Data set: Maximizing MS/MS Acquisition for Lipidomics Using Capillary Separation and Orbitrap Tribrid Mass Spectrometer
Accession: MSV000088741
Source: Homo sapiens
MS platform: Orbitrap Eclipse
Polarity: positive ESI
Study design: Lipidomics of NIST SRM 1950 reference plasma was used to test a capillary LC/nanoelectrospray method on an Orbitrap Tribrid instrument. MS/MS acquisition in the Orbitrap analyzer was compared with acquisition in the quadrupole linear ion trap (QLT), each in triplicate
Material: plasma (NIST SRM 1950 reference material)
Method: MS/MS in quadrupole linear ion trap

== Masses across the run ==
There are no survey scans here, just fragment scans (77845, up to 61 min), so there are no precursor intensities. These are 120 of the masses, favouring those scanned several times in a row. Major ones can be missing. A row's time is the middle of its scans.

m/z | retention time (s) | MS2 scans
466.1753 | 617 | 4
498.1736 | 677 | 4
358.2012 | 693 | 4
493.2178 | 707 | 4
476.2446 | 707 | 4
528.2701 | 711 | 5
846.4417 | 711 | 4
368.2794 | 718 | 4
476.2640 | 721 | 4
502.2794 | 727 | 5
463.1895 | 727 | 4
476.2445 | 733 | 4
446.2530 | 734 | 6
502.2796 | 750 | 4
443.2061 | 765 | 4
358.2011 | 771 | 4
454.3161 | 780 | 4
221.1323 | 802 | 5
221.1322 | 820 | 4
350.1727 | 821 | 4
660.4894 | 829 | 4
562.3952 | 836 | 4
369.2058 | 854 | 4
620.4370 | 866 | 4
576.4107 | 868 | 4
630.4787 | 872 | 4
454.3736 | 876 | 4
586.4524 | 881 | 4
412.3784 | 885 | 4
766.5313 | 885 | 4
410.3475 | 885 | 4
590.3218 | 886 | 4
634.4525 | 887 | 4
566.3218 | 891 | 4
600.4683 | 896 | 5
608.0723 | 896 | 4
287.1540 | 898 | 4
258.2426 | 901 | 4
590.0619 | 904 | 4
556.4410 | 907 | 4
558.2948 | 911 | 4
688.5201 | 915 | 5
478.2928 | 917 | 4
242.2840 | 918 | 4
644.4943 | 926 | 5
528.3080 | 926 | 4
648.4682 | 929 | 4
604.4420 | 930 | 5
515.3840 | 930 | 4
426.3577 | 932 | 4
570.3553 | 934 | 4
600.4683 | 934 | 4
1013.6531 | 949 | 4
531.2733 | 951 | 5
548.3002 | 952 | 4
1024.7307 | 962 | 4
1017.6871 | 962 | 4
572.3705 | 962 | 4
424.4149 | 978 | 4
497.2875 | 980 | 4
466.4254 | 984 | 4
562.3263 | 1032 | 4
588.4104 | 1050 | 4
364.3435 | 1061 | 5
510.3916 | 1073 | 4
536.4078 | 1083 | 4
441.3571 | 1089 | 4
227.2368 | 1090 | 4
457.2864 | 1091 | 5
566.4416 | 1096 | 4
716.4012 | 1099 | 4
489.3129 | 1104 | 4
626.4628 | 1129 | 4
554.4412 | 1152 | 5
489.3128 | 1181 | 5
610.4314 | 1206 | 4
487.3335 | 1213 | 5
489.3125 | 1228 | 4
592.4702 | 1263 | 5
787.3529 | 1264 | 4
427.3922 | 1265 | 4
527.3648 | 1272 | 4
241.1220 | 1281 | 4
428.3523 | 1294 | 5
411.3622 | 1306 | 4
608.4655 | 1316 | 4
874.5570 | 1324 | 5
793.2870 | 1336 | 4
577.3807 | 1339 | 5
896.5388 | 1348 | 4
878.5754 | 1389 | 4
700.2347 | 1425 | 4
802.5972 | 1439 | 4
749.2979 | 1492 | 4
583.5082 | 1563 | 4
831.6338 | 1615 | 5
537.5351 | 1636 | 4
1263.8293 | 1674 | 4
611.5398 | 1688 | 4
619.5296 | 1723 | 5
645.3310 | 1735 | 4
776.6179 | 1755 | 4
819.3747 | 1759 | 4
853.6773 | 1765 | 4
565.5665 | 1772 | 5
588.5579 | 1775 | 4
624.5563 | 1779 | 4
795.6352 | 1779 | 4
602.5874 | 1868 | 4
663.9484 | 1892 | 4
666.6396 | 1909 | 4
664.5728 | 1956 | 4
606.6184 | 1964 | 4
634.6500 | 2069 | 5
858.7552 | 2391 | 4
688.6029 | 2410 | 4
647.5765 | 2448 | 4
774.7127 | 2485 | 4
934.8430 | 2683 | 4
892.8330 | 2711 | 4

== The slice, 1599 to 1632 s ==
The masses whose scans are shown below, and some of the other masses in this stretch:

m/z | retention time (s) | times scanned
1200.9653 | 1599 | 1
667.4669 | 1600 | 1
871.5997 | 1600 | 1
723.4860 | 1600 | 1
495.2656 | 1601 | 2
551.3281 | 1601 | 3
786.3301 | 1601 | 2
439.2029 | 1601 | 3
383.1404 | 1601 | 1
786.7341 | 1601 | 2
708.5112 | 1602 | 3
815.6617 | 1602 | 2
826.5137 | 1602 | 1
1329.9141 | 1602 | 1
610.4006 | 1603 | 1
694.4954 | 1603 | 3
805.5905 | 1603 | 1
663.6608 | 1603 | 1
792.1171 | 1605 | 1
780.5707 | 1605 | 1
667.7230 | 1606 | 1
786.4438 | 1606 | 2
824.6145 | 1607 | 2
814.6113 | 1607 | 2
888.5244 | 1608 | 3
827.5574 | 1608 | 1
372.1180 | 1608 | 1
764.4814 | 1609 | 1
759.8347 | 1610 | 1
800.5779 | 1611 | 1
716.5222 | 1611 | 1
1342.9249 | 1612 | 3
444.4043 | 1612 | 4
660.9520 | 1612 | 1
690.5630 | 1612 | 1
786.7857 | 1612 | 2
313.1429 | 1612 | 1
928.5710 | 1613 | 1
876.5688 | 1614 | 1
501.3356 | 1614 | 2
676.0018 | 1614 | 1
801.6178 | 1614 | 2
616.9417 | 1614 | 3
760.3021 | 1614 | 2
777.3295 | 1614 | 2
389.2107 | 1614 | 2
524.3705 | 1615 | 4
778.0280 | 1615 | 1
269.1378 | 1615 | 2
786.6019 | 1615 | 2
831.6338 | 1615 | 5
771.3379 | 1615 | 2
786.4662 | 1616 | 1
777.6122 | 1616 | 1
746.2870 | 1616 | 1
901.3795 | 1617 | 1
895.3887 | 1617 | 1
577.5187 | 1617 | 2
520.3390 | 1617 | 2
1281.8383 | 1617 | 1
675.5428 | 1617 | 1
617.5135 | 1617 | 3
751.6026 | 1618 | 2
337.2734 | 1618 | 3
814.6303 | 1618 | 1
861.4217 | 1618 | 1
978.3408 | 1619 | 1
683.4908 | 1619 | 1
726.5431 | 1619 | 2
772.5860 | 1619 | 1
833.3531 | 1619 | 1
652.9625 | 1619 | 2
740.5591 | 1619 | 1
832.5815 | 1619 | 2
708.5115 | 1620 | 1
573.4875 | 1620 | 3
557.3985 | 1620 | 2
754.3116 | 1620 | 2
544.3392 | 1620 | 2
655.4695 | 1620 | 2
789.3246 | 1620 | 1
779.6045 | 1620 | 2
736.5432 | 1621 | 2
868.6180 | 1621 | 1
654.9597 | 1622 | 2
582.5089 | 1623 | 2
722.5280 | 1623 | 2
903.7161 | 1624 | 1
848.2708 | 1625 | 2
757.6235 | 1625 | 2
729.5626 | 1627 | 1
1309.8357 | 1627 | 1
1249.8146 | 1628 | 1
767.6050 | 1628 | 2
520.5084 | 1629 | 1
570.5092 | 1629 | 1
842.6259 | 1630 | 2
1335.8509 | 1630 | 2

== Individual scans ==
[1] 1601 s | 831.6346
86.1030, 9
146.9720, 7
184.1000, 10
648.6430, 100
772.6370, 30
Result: C47H89N2NaO6P+; most likely C47H89N2O6P as [M+Na]+. No structure assigned. Likely class: Sphingolipids. This scan alone may not settle the call.
Fragment ions:
  m/z 648.6430 C46H82N+

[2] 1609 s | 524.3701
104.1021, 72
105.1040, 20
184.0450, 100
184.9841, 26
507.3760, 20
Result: Ion formula probably C26H55NO7P+.

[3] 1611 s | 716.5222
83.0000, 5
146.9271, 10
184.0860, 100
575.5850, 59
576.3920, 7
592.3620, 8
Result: Ion formula probably C39H75NO8P+. Likely class: Glycerophospholipids.

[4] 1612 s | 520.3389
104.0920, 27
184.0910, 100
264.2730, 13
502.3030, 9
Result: Ion formula probably C26H51NO7P+. This scan alone may not settle the call. Some main peaks are unassigned, so the spectrum may be mixed.

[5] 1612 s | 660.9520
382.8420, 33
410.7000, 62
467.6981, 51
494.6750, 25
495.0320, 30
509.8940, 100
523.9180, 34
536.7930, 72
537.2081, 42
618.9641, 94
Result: Likely inorganic or metal-containing ion.

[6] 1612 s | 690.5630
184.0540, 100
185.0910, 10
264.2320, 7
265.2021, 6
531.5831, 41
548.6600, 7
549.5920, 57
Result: Ion formula probably C38H78N2O6P+. The selected precursor is its M+1 isotope peak.

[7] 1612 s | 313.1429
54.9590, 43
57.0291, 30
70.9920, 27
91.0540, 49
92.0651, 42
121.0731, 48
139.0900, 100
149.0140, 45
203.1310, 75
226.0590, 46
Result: Not annotated.

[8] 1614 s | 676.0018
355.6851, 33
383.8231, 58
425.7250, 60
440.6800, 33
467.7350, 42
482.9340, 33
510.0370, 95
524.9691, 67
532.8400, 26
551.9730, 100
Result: Likely inorganic or metal-containing ion.

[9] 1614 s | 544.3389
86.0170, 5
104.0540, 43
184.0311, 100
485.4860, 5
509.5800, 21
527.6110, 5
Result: Ion formula probably C28H51NO7P+. This scan alone may not settle the call.

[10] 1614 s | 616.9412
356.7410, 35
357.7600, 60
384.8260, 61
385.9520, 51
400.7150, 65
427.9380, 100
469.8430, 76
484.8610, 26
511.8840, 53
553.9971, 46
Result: Likely inorganic or metal-containing ion.

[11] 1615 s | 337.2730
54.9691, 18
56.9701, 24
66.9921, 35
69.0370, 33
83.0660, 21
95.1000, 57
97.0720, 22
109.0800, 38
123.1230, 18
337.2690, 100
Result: Unknown.

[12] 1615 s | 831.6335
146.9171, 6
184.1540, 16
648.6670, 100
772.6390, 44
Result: C47H89N2NaO6P+; most likely C47H89N2O6P as [M+Na]+. No structure assigned. Likely class: Sphingolipids. This scan alone may not settle the call.

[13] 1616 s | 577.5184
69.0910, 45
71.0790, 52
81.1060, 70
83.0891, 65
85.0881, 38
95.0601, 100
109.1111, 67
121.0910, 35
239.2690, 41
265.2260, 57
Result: Ion formula C37H69O4+; adduct and structure open. This scan alone may not settle the call.

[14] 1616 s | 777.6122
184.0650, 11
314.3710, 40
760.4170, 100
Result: Ion formula probably C42H86N2O8P+. Some main peaks are unassigned, so the spectrum may be mixed.

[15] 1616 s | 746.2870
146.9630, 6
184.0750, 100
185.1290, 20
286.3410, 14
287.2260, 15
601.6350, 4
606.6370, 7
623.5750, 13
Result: Candidate ion formulas, none certain: C41H45N3NaO7S+ 0.17.

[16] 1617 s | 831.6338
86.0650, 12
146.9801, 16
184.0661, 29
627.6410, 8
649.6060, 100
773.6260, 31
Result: Ion formula C47H89N2NaO6P+; adduct and structure open. This scan alone may not settle the call.

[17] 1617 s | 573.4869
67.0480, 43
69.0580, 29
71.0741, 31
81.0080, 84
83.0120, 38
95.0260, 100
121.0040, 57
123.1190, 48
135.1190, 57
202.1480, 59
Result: Not annotated.

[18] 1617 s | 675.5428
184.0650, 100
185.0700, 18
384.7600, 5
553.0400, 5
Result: Ion formula probably C37H76N2O6P+.

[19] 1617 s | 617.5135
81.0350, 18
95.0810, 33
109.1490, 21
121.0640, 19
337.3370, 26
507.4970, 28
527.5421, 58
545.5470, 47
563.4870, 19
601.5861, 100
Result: Ion formula probably C39H69O5+. Some main peaks are unassigned, so the spectrum may be mixed.

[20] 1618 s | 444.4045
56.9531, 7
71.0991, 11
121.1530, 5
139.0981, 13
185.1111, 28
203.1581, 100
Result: Ion formula probably C26H54NO4+. Some main peaks are unassigned, so the spectrum may be mixed.

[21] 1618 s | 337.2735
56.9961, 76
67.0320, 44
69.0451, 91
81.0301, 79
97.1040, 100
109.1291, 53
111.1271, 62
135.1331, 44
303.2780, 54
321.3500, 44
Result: Ion formula C21H37O3+; adduct and structure open. This scan alone may not settle the call. Some main peaks are unassigned, so the spectrum may be mixed.

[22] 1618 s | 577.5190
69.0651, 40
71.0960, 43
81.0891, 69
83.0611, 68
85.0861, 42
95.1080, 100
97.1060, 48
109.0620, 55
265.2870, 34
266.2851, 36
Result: Ion formula probably C37H69O4+. Some main peaks are unassigned, so the spectrum may be mixed.

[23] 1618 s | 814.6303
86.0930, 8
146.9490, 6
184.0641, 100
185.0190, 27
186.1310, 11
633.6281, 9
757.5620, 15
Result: Ion formula probably C46H89NO8P+. This scan alone may not settle the call.
Fragment ions:
  m/z 757.5620 C42H80NO8P+•

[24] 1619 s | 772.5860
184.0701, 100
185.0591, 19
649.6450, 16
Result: Ion formula probably C43H83NO8P+.

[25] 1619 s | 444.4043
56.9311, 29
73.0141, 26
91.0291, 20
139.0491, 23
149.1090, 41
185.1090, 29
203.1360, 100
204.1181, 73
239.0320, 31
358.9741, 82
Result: Ion formula probably C26H54NO4+. Some main peaks are unassigned, so the spectrum may be mixed.

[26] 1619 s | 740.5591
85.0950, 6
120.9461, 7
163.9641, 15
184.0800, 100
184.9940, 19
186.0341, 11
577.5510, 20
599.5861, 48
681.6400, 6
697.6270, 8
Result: Ion formula probably C42H79NO7P+. This scan alone may not settle the call.

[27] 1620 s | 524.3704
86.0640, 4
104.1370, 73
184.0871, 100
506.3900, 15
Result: Ion formula C26H55NO7P+; adduct and structure open. Likely class: Glycerophospholipids. This scan alone may not settle the call.
Fragment ions:
  m/z 184.0871 C13H12O+•

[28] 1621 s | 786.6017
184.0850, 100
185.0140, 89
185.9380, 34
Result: Ion formula probably C44H85NO8P+.

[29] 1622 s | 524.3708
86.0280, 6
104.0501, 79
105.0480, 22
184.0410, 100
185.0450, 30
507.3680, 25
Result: Ion formula probably C26H55NO7P+.

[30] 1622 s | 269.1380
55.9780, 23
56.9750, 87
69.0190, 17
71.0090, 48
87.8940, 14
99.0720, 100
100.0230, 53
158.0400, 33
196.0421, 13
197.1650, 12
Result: Unknown.

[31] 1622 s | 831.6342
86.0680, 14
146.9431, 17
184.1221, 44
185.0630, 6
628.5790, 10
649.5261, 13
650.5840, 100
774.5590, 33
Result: C47H89N2NaO6P+; most likely C47H89N2O6P as [M+Na]+. No structure assigned. This scan alone may not settle the call.

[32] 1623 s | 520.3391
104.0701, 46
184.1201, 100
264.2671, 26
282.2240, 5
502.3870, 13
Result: Ion formula C26H51NO7P+; adduct and structure open. This scan alone may not settle the call. Some main peaks are unassigned, so the spectrum may be mixed.

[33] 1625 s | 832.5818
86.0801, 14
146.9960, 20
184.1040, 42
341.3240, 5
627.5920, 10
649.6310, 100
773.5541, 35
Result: Ion formula C46H84NNaO8P+; adduct and structure open. This scan alone may not settle the call.

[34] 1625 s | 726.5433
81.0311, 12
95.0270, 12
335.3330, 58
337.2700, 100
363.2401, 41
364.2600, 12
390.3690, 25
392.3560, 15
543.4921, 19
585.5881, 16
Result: Ion formula probably C41H77NO7P+.

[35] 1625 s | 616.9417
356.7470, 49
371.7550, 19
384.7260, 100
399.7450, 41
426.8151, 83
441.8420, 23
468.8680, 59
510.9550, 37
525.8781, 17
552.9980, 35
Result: Likely inorganic or metal-containing ion.

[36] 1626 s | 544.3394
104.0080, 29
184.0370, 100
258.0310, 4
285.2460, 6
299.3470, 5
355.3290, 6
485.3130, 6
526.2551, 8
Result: Ion formula probably C28H51NO7P+. This scan alone may not settle the call.
Fragment ions:
  m/z 184.0370 C4H11NO5P+

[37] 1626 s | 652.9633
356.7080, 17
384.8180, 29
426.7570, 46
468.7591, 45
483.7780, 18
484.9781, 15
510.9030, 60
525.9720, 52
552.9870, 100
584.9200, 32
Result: Likely inorganic or metal-containing ion.

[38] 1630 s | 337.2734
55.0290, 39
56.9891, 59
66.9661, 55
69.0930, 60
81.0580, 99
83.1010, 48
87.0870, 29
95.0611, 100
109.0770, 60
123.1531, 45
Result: Ion formula probably C21H37O3+. This scan alone may not settle the call. Some main peaks are unassigned, so the spectrum may be mixed.

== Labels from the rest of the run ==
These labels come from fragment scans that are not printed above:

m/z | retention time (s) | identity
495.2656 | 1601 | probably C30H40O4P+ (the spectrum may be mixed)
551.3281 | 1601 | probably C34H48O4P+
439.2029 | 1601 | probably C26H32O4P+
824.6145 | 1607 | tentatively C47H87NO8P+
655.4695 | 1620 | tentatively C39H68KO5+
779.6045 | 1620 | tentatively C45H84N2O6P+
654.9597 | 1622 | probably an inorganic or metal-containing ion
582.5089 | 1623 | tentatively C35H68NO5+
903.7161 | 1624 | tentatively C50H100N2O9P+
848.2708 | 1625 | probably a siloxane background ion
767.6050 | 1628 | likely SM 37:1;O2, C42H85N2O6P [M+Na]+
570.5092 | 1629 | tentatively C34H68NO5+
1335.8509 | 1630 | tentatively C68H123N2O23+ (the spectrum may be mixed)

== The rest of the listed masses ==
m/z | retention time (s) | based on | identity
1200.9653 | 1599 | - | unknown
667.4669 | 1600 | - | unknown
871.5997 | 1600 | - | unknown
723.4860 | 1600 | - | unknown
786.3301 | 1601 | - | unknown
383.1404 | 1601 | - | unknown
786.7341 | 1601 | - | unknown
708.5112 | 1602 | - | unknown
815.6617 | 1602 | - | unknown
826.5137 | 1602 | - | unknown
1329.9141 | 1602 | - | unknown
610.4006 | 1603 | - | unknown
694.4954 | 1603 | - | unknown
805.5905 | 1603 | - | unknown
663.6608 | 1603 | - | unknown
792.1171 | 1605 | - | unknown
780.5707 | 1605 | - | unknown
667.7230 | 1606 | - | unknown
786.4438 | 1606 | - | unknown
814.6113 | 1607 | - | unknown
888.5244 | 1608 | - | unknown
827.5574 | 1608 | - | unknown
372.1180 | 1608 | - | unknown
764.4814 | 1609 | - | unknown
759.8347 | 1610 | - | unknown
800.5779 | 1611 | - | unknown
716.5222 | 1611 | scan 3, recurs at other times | tentatively C39H75NO8P+ (perhaps background, or a peak's tail)
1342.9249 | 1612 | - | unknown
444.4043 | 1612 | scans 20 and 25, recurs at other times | tentatively C26H54NO4+ (the spectrum may be mixed) (perhaps background, or a peak's tail)
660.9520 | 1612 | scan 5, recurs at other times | probably an inorganic or metal-containing ion (perhaps background, or a peak's tail)
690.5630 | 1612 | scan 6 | perhaps an isotope peak of C38H78N2O6P+
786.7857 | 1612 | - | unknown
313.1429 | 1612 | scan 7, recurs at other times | unknown (perhaps background, or a peak's tail)
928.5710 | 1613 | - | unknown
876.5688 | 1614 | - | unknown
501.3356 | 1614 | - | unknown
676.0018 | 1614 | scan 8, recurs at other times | probably an inorganic or metal-containing ion (perhaps background, or a peak's tail)
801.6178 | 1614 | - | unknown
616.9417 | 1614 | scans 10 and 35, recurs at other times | probably an inorganic or metal-containing ion (perhaps background, or a peak's tail)
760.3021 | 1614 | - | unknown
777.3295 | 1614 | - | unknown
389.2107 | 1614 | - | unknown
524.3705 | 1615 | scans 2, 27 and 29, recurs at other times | tentatively C26H55NO7P+ (perhaps background, or a peak's tail)
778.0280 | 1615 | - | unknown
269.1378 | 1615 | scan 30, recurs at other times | unknown (perhaps background, or a peak's tail)
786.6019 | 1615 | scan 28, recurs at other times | tentatively C44H85NO8P+ (perhaps background, or a peak's tail)
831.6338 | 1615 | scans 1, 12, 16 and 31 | probably C47H89N2O6P [M+Na]+
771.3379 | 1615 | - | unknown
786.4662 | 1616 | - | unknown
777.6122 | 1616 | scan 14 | tentatively C42H86N2O8P+ (the spectrum may be mixed)
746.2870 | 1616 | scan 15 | unknown
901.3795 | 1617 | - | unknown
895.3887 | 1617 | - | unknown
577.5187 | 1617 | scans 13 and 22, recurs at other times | probably C37H69O4+ (perhaps background, or a peak's tail)
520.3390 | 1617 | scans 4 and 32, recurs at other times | tentatively C26H51NO7P+ (the spectrum may be mixed) (perhaps background, or a peak's tail)
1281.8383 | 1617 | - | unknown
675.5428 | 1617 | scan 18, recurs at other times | tentatively C37H76N2O6P+ (perhaps background, or a peak's tail)
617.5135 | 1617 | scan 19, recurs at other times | tentatively C39H69O5+ (the spectrum may be mixed) (perhaps background, or a peak's tail)
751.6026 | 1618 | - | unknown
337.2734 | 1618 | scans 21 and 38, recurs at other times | probably C21H37O3+ (the spectrum may be mixed) (perhaps background, or a peak's tail)
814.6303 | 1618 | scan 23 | tentatively C46H89NO8P+
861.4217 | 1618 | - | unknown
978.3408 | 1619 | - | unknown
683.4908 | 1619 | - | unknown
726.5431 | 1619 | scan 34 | tentatively C41H77NO7P+
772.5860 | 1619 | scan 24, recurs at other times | tentatively C43H83NO8P+ (perhaps background, or a peak's tail)
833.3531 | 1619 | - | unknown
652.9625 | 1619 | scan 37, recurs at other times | probably an inorganic or metal-containing ion (perhaps background, or a peak's tail)
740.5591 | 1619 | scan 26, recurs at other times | tentatively C42H79NO7P+ (perhaps background, or a peak's tail)
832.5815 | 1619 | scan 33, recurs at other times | probably C46H84NNaO8P+ (perhaps background, or a peak's tail)
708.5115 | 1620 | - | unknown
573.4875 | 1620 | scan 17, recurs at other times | unknown (perhaps background, or a peak's tail)
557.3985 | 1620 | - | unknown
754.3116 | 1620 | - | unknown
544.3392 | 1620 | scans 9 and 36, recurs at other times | tentatively C28H51NO7P+ (perhaps background, or a peak's tail)
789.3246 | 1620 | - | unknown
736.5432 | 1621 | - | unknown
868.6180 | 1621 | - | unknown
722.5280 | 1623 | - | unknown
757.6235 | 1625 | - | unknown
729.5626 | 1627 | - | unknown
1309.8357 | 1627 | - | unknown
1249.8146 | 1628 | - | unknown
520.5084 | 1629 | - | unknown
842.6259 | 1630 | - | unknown